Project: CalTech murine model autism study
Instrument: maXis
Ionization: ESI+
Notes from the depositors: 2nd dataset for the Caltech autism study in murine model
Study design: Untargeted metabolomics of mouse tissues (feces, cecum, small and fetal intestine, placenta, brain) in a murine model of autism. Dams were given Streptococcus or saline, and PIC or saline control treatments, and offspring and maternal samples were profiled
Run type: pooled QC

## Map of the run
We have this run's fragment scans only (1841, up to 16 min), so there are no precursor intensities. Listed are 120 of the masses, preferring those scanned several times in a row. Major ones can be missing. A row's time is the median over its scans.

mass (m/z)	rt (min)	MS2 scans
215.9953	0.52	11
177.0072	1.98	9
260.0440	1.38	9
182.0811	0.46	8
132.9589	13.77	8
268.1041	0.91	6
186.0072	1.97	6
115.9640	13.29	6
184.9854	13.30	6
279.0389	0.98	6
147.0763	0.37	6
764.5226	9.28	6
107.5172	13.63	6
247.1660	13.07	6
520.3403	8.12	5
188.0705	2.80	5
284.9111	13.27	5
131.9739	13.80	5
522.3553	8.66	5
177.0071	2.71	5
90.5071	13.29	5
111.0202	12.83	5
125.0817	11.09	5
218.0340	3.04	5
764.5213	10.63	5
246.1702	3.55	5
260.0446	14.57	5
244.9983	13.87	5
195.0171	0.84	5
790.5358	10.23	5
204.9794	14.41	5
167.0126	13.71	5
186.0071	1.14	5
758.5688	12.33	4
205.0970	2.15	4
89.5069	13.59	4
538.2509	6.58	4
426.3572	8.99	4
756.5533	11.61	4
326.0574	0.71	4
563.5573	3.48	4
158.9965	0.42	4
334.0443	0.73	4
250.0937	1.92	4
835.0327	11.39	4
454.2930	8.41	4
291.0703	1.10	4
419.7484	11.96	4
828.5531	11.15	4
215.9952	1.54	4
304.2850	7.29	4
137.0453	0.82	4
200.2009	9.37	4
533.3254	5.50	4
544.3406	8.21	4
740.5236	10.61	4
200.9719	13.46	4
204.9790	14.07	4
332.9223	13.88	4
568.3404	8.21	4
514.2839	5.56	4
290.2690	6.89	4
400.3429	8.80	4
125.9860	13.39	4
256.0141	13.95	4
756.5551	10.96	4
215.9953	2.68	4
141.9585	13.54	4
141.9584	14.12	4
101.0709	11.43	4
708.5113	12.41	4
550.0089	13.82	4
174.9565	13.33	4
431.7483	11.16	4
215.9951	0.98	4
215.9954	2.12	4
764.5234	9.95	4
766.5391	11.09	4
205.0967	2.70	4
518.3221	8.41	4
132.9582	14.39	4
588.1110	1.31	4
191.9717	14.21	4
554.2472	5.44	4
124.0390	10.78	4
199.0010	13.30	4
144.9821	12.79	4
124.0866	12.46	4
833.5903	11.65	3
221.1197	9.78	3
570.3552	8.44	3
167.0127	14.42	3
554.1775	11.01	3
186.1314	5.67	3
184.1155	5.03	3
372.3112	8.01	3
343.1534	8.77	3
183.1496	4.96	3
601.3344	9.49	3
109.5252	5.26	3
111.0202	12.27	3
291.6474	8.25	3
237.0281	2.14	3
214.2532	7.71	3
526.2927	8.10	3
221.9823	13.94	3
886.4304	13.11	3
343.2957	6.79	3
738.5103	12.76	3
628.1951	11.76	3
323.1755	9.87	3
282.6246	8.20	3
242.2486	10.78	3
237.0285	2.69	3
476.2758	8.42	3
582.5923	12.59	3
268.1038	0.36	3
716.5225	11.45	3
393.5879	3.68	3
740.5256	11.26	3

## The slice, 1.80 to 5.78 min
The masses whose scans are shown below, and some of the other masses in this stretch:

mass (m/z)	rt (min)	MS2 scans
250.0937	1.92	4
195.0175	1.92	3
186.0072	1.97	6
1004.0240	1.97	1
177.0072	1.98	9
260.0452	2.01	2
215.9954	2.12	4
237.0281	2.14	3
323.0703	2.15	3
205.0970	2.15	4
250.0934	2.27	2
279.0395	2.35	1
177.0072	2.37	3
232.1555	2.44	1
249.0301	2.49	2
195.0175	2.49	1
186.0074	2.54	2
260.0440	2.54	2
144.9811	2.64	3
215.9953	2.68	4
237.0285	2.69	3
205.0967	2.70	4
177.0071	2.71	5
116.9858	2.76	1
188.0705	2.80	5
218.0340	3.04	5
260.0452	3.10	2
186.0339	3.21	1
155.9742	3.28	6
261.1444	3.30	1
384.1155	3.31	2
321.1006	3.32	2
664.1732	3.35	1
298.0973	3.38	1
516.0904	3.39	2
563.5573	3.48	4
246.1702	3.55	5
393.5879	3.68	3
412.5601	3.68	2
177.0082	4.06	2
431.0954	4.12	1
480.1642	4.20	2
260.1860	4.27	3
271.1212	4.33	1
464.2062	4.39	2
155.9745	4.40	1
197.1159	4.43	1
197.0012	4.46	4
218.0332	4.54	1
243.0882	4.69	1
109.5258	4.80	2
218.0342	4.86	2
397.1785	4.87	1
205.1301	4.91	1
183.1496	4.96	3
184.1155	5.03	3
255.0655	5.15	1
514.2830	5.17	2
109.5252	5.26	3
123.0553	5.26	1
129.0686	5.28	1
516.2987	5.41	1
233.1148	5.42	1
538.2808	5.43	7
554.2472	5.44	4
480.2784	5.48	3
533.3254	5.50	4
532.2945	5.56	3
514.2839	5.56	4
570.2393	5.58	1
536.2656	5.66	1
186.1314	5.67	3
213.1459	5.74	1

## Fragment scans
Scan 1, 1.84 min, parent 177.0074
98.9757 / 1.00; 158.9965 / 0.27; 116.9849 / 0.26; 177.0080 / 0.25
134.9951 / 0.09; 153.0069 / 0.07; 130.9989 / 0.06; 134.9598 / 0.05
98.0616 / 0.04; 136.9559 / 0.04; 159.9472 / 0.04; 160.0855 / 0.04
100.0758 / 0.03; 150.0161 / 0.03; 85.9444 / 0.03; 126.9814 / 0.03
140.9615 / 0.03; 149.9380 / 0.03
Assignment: Likely inorganic or metal-containing ion.

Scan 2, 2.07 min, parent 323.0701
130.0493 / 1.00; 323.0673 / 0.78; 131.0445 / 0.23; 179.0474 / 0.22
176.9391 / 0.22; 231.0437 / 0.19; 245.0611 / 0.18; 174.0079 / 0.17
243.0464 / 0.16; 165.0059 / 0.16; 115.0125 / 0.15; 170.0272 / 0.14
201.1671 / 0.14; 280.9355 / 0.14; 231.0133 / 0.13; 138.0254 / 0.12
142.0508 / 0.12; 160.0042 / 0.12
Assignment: Ranked ion formulas (unconfirmed): C14H15N2O5S+, score 0.69. If right, neutral C14H14N2O5S, [M+H]+. Under C14H15N2O5S+: peaks explained: 231.0437 C8H11N2O4S+, 170.0272 C7H8NO2S+, 142.0508 C6H8NO3+, 131.0445 C4H7N2O3+, 130.0493 C5H8NO3+, 115.0125 C3H3N2O3+.

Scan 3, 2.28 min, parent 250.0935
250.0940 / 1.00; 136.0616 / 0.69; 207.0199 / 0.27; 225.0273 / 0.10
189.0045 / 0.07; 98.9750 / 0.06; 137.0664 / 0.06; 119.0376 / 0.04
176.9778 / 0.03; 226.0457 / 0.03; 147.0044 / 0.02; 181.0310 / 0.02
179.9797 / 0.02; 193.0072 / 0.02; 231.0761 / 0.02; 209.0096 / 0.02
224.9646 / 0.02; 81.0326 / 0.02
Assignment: Ion C10H12N5O3+, likely [M+H]+ of C10H11N5O3; structure open. This scan alone may not settle the call.
Assigned peaks: 250.0940: C10H12N5O3+ (precursor); 136.0616: C5H6N5+ loss of C5H6O3

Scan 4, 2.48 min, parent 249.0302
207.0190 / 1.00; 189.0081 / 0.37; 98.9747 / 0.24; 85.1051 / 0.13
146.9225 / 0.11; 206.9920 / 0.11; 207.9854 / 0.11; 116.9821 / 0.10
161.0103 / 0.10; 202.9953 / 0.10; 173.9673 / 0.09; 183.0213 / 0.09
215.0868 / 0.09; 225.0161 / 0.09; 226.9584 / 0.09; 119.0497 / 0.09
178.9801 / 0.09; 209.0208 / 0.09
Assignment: Neutral losses: C2H2O to 207.0190, C2H4O2 to 189.0081.

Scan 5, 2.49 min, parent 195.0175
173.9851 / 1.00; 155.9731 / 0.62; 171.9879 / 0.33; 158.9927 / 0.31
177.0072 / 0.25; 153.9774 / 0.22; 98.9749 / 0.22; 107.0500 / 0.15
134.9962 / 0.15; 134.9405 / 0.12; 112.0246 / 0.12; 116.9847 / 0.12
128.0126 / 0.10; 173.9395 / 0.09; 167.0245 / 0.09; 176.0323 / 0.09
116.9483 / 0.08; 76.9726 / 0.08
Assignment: Likely inorganic or metal-containing ion. This scan alone may not settle the call.

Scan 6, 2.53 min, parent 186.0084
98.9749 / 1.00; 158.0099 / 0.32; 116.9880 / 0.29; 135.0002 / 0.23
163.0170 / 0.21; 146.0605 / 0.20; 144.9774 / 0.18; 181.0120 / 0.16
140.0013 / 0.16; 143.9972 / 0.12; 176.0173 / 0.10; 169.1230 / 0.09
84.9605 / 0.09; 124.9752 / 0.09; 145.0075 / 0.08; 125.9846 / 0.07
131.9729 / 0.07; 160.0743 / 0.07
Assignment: Likely calcium adduct ion: CaC6H7N2ONa+.

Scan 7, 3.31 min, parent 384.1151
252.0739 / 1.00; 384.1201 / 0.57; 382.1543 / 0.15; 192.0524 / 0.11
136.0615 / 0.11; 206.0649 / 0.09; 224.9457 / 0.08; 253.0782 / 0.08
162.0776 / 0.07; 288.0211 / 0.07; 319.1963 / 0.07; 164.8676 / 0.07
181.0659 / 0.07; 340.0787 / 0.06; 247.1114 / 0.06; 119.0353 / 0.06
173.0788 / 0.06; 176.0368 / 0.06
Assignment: Neutral losses: C5H8O4 to 252.0739. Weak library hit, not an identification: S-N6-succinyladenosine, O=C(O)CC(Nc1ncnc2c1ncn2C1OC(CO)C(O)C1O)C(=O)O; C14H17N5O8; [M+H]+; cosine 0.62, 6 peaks.

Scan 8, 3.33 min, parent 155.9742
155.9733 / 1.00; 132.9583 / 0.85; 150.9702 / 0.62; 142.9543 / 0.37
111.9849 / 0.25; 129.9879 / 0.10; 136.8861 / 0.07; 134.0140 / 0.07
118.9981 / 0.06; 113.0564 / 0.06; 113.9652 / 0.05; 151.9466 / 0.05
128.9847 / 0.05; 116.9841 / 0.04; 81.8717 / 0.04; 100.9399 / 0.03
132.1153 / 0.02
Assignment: Likely inorganic or metal-containing ion.

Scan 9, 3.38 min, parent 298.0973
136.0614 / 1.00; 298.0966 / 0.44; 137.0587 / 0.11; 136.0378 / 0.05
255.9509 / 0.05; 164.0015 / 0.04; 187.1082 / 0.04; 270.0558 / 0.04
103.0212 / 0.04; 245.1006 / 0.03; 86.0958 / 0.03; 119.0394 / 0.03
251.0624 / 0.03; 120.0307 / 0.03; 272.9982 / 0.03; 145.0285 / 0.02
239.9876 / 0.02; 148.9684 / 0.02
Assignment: [M+H]+ of C11H15N5O3S; a weak lead is 5'-methylthioadenosine, CSCC1OC(n2cnc3c(N)ncnc32)C(O)C1O or something close to it.
Possible structures for C11H15N5O3S [M+H]+ (probability): 5'-methylthioadenosine, CSCC1OC(n2cnc3c(N)ncnc32)C(O)C1O 35%; something else 65%
Assigned peaks: 298.0966: C11H16N5O3S+ (precursor); 137.0587: C8H9O2+ loss of C3H7N5OS; 136.0614: C5H6N5+ loss of C6H10O3S

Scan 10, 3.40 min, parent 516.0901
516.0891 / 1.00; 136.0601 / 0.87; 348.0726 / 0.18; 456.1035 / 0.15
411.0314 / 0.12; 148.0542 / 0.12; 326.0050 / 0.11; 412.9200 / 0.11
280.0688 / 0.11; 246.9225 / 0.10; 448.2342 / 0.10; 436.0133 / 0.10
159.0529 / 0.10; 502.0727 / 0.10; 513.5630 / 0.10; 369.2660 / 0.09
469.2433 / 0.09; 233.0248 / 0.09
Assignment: Ion C14H24N5O12P2+, likely [M+H]+ of C14H23N5O12P2; structure open. This scan alone may not settle the call.
Possible structures for C14H23N5O12P2 [M+H]+ (probability): COC(CO)COP(=O)(O)OP(=O)(O)OCC1OC(n2cnc3c(N)ncnc32)C(O)C1O 27%; CC(O)C(O)COP(=O)(O)OP(=O)(O)OCC1OC(n2cnc3c(N)ncnc32)C(O)C1O 27%; something else 46%
Assigned peaks: 516.0891: C14H24N5O12P2+ (precursor); 502.0727: C13H22N5O12P2+ loss of CH2; 159.0529: C2H12N2O4P+; 136.0601: C4H10NO4+

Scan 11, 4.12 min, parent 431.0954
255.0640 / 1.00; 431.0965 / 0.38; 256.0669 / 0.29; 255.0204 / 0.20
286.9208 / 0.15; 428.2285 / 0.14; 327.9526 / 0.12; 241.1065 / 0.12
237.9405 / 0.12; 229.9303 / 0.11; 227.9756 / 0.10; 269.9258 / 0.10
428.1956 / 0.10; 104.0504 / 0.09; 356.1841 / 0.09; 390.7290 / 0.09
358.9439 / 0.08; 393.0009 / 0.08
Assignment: Ion formula probably C21H19O10+. This scan alone may not settle the call.

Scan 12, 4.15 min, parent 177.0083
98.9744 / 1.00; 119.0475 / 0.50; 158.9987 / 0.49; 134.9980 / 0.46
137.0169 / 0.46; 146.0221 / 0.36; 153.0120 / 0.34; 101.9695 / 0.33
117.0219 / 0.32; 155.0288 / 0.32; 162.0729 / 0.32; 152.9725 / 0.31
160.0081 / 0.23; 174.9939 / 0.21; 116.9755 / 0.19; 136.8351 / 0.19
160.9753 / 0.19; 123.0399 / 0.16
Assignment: Neutral losses: H2O to 158.9987, C2H2O to 134.9980.

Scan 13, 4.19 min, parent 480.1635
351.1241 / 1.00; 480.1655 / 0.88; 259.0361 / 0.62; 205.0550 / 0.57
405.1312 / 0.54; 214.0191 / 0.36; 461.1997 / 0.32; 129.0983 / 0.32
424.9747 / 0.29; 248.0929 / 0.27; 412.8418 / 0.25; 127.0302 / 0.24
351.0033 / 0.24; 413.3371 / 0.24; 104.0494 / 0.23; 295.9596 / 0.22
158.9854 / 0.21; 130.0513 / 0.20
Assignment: Neutral losses: C2H5NO2 to 405.1312.

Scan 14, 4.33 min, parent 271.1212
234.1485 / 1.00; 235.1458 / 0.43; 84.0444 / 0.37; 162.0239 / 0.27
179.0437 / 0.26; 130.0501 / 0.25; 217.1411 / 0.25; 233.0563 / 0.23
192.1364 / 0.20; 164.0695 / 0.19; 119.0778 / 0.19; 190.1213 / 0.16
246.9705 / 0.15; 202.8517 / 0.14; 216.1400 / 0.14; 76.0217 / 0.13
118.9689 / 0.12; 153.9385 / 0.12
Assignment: Neutral losses: HCl to 235.1458.

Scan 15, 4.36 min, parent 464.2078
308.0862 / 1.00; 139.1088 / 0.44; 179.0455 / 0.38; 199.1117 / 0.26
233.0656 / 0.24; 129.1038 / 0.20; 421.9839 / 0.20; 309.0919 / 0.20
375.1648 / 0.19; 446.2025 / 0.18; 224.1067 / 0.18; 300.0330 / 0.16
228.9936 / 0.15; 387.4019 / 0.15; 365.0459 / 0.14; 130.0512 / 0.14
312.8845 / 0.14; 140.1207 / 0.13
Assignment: The ion is C19H34N3O8S+. This scan alone may not settle the call.

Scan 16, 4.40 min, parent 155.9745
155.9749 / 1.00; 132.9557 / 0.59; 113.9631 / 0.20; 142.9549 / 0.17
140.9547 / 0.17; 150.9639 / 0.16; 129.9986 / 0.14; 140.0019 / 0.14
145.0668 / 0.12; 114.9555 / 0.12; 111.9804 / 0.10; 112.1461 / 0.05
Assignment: Likely inorganic or metal-containing ion.

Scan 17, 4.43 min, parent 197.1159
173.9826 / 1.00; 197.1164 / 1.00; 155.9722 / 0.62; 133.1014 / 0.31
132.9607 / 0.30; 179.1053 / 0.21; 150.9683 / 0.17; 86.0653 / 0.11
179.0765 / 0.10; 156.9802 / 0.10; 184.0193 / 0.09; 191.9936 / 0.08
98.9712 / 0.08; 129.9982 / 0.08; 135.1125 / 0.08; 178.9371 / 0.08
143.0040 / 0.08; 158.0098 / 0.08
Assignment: The ion is C11H17O3+. Some main peaks are unassigned, so the spectrum may be mixed.

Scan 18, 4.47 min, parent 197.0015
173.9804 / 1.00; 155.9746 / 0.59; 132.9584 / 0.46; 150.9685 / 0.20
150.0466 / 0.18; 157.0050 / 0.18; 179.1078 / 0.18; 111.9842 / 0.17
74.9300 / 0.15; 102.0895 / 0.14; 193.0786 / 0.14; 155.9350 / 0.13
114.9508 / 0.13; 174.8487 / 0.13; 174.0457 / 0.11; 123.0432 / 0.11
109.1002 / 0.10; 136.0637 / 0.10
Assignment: Ion formula probably C7H5N2O3S+. This scan alone may not settle the call. Some main peaks are unassigned, so the spectrum may be mixed.

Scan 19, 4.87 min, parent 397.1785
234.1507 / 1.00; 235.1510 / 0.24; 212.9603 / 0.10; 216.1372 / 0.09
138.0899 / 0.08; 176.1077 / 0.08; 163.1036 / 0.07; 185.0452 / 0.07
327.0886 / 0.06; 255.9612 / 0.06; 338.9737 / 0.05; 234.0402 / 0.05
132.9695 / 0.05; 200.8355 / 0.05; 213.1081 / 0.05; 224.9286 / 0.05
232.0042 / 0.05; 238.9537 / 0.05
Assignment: Ion formula probably C19H29N2O5S+. Likely class: Carboxylic acids and derivatives. This scan alone may not settle the call.
Assigned peaks: 235.1510: C15H23S+ loss of C4H6N2O5; 234.1507: C11H24NO2S+ loss of C8H5NO3; 234.0402: C11H8NO5+; 216.1372: C14H18NO+ loss of C5H11NO4S; 185.0452: C8H9O5+; 176.1077: C11H14NO+; 138.0899: C8H12NO+; 132.9695: C2HN2O3S+

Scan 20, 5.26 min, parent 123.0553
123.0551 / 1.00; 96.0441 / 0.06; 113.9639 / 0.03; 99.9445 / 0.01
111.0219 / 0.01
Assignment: Ion C6H7N2O+, likely [M+H]+ of C6H6N2O; structure open.
Possible structures for C6H6N2O [M+H]+ (probability): Picolinamide, NC(=O)c1ccccn1 11%; Isonicotinamide, NC(=O)c1ccncc1 3%; something else 86%
Assigned peaks: 123.0551: C6H7N2O+ (precursor); 96.0441: C5H6NO+ loss of HCN

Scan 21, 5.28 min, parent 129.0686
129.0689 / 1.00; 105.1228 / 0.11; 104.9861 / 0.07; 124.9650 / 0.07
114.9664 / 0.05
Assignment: Ion formula probably C10H9+. May be an in-source fragment.

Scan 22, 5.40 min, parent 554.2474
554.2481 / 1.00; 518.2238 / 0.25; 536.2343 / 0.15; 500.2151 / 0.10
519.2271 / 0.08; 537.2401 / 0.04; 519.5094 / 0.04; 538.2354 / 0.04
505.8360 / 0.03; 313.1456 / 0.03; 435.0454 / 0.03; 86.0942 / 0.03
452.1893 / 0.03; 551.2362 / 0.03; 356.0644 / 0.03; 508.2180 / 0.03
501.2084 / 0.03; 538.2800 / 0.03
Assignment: Formula only (level 4): ion C31H30F2N7O+; adduct uncertain.
Assigned peaks: 554.2481: C31H30F2N7O+ (precursor); 536.2343: C31H28F2N7+ loss of H2O

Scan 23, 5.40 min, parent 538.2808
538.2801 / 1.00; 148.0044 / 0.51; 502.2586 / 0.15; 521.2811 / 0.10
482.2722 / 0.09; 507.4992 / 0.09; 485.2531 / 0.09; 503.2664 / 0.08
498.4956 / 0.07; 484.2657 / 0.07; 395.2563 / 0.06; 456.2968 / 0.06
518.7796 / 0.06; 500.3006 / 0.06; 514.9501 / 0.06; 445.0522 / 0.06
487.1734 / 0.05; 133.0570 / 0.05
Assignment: The ion is C26H45NNaO7S+. Likely class: Steroids and steroid derivatives.
Assigned peaks: 538.2801: C26H45NNaO7S+ (precursor); 456.2968: C24H42NO7+ loss of C2H3NaS; 148.0044: C2H7NNaO3S+

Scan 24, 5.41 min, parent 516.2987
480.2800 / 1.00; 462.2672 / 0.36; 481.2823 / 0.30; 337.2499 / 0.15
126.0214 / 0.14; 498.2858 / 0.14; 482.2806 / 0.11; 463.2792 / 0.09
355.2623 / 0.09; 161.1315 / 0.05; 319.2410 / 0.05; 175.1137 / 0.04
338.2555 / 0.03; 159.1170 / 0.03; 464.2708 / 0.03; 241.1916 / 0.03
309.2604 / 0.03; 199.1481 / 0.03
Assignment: Level 3: C26H45NO7S | [M+H]+ | taurohyocholic acid or isomer | CC(CCC(=O)NCCS(=O)(=O)O)C1CCC2C3C(O)C(O)C4CC(O)CCC4(C)C3CCC12C. Compound class: Steroids and steroid derivatives.
Assigned peaks: 498.2858: C26H44NO6S+ loss of H2O; 480.2800: C26H42NO5S+ loss of 2 H2O; 462.2672: C26H40NO4S+ loss of 3 H2O; 355.2623: C24H35O2+; 337.2499: C24H33O+; 319.2410: C24H31+; 126.0214: C2H8NO3S+

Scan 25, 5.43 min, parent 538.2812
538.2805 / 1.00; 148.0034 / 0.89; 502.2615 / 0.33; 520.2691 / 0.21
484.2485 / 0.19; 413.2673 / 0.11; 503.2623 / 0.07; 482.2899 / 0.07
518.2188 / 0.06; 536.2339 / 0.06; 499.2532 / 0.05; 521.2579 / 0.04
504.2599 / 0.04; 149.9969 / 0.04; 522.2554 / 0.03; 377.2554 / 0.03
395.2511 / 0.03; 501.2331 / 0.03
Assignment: Elutes with scan 24, and together they fit one molecule, C26H45NO7S, as [M+H]+ there and [M+Na]+ here. Going by this scan only: Level 3: C26H45NO7S | [M+Na]+ | Taurocholic acid or isomer | CC(CCC(=O)NCCS(=O)(=O)O)C1CCC2C3C(O)CC4CC(O)CCC4(C)C3CC(O)C12C Alternative with the same formula: taurohyocholic acid (CC(CCC(=O)NCCS(=O)(=O)O)C1CCC2C3C(O)C(O)C4CC(O)CCC4(C)C3CCC12C). Belongs to Lipids and lipid-like molecules / Steroids and steroid derivatives.
Assigned peaks: 538.2805: C26H45NNaO7S+ (precursor); 520.2691: C26H43NNaO6S+ loss of H2O

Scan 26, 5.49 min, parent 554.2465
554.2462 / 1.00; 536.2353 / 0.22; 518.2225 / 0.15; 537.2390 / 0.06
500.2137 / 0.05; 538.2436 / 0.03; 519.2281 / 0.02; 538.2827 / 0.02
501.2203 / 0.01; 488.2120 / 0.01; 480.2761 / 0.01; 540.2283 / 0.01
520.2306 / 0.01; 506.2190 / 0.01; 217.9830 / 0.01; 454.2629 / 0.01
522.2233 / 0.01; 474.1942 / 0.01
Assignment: Neutral losses: H2O to 536.2353, 2 H2O to 518.2225, 3 H2O to 500.2137. Ranked ion formulas (unconfirmed): C27H35F3N3O6+, score 0.11.

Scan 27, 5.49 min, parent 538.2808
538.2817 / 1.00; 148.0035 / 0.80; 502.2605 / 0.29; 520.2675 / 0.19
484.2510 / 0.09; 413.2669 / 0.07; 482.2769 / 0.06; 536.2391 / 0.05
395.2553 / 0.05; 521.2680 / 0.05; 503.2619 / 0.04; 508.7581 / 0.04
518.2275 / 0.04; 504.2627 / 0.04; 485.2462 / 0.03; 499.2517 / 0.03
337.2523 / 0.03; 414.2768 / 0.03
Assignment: Comes out with scan 24, and the two masses fit one molecule, C26H45NO7S, as [M+H]+ there and [M+Na]+ here. From this scan alone: Formula C26H45NO7S, ion [M+Na]+. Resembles Taurocholic acid (C12(C)CCC(O)CC1CC(O)C1C2CC(O)C2(C)C(C(C)CCC(=O)NCCS(=O)(=O)O)CCC12) but not peak for peak; possibly an isomer. The spectrum does not separate it from taurohyocholic acid (CC(CCC(=O)NCCS(=O)(=O)O)C1CCC2C3C(O)C(O)C4CC(O)CCC4(C)C3CCC12C). Belongs to Lipids and lipid-like molecules > Steroids and steroid derivatives.
Assigned peaks: 538.2817: C26H45NNaO7S+ (precursor); 520.2675: C26H43NNaO6S+ loss of H2O

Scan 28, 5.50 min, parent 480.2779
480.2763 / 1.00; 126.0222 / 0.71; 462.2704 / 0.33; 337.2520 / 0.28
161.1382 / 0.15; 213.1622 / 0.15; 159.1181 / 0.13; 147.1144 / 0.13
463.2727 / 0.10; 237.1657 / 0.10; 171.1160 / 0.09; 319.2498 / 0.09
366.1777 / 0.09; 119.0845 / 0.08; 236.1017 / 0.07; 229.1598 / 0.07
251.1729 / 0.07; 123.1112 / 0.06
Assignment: Elutes with scan 24, and together they fit one molecule, C26H45NO7S, as [M+H]+ there and [M+H-2H2O]+ here. So this ion is probably C26H42NO5S+.
Assigned peaks: 480.2763: C26H42NO5S+ (precursor); 337.2520: C24H33O+; 237.1657: C15H25S+; 213.1622: C16H21+; 171.1160: C13H15+; 126.0222: C2H8NO3S+; 119.0845: C9H11+

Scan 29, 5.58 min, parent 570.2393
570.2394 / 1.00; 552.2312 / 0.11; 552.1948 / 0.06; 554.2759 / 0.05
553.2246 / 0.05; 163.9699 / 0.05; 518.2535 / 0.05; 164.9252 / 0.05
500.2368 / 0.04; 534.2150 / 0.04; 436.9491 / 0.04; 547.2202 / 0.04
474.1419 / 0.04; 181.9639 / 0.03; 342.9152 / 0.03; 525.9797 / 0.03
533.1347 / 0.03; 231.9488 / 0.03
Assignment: Neutral losses: H2O to 552.2312, 2 H2O to 534.2150.

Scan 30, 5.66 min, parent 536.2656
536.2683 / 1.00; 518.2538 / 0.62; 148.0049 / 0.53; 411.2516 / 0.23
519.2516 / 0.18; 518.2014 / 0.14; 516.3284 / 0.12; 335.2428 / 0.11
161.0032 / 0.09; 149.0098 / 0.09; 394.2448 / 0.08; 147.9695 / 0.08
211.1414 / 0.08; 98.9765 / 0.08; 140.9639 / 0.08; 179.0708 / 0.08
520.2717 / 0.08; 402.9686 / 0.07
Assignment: Ion formula probably C26H43NNaO7S+. Likely class: Steroids and steroid derivatives.
Assigned peaks: 536.2683: C26H43NNaO7S+ (precursor); 518.2538: C26H41NNaO6S+ loss of H2O; 335.2428: C17H35O6+; 179.0708: C10H11O3+; 161.0032: C7H6NaOS+; 147.9695: C3H2NO4S+

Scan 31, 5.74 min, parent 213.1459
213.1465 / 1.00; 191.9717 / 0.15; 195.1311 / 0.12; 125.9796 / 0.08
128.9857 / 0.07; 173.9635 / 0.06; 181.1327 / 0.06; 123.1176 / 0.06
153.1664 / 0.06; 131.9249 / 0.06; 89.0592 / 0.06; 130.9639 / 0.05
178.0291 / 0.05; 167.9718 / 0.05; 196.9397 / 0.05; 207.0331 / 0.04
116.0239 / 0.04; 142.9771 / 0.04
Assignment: No annotation.

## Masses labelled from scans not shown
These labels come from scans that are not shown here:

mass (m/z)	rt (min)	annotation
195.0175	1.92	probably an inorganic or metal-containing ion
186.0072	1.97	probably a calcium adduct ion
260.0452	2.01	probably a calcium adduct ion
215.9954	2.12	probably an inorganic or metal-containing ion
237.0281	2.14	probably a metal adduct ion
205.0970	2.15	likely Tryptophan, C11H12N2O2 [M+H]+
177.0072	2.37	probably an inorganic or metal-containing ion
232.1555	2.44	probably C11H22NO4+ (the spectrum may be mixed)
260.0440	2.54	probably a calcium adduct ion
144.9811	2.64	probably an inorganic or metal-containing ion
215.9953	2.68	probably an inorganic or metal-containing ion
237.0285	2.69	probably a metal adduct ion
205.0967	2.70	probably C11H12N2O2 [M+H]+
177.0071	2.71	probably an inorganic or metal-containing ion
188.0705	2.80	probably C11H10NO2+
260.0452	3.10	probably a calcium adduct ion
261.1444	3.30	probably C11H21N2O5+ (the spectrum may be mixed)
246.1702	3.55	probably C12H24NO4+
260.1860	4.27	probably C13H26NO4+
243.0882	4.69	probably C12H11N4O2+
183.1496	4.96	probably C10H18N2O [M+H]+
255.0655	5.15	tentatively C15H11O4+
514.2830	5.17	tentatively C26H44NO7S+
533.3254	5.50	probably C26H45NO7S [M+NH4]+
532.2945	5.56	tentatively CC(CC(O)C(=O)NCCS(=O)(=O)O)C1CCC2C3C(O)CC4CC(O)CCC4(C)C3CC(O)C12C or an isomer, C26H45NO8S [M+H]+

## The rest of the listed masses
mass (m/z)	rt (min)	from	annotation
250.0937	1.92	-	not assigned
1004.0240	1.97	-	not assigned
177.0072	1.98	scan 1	probably an inorganic or metal-containing ion
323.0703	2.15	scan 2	not assigned
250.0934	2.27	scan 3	probably C10H11N5O3 [M+H]+
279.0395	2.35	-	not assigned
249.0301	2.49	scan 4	not assigned
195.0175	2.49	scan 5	probably an inorganic or metal-containing ion
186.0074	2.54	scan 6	probably a calcium adduct ion
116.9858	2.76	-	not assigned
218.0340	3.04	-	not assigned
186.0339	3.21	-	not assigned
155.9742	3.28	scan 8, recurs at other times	probably an inorganic or metal-containing ion (perhaps background, or a peak's tail)
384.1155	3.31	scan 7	not assigned
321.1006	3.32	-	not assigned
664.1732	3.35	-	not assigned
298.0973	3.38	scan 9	tentatively 5'-methylthioadenosine or an isomer, C11H15N5O3S [M+H]+
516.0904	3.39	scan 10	probably C14H23N5O12P2 [M+H]+
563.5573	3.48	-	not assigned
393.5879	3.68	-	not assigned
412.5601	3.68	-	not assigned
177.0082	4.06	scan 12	not assigned
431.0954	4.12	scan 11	tentatively C21H19O10+
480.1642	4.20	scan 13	not assigned
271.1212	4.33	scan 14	not assigned
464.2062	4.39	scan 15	probably C19H34N3O8S+
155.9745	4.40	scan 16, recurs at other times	probably an inorganic or metal-containing ion (perhaps background, or a peak's tail)
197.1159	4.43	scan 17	probably C11H17O3+ (the spectrum may be mixed)
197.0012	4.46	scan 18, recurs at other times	tentatively C7H5N2O3S+ (the spectrum may be mixed) (perhaps background, or a peak's tail)
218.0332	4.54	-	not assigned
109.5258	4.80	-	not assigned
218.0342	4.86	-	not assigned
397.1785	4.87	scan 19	tentatively C19H29N2O5S+
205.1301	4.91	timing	probably [M+Na]+ of the molecule that gives 183.1496 (C10H18N2O)
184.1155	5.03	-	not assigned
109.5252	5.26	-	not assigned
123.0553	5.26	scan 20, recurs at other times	probably C6H6N2O [M+H]+ (perhaps background, or a peak's tail)
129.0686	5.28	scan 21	tentatively C10H9+
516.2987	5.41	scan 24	tentatively taurohyocholic acid or an isomer, C26H45NO7S [M+H]+
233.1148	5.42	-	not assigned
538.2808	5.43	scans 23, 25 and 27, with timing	tentatively Taurocholic acid or an isomer, C26H45NO7S [M+Na]+, though it may just be [M+Na]+ of the molecule that gives 516.2987 (tentatively taurohyocholic acid or an isomer)
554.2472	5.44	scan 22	C31H30F2N7O+
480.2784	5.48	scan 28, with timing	probably [M+H-2H2O]+ of the molecule that gives 516.2987 (tentatively taurohyocholic acid or an isomer)
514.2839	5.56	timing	probably [M+H-H2O]+ of the molecule that gives 532.2945 (C26H45NO8S)
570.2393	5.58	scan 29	not assigned
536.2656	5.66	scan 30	tentatively C26H43NNaO7S+
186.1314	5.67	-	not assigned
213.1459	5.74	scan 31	not assigned

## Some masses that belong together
- At 4.96 min, 2 masses probably come from one molecule, C10H18N2O: 183.1496 [M+H]+ and 205.1301 [M+Na]+.
- At 5.41 min, 2 masses probably come from one molecule, tentatively taurohyocholic acid or an isomer (C26H45NO7S): 516.2987 [M+H]+ and 480.2784 [M+H-2H2O]+.
- At 5.56 min, 2 masses probably come from one molecule, tentatively CC(CC(O)C(=O)NCCS(=O)(=O)O)C1CCC2C3C(O)CC4CC(O)CCC4(C)C3CC(O)C12C or an isomer (C26H45NO8S): 532.2945 [M+H]+ and 514.2839 [M+H-H2O]+.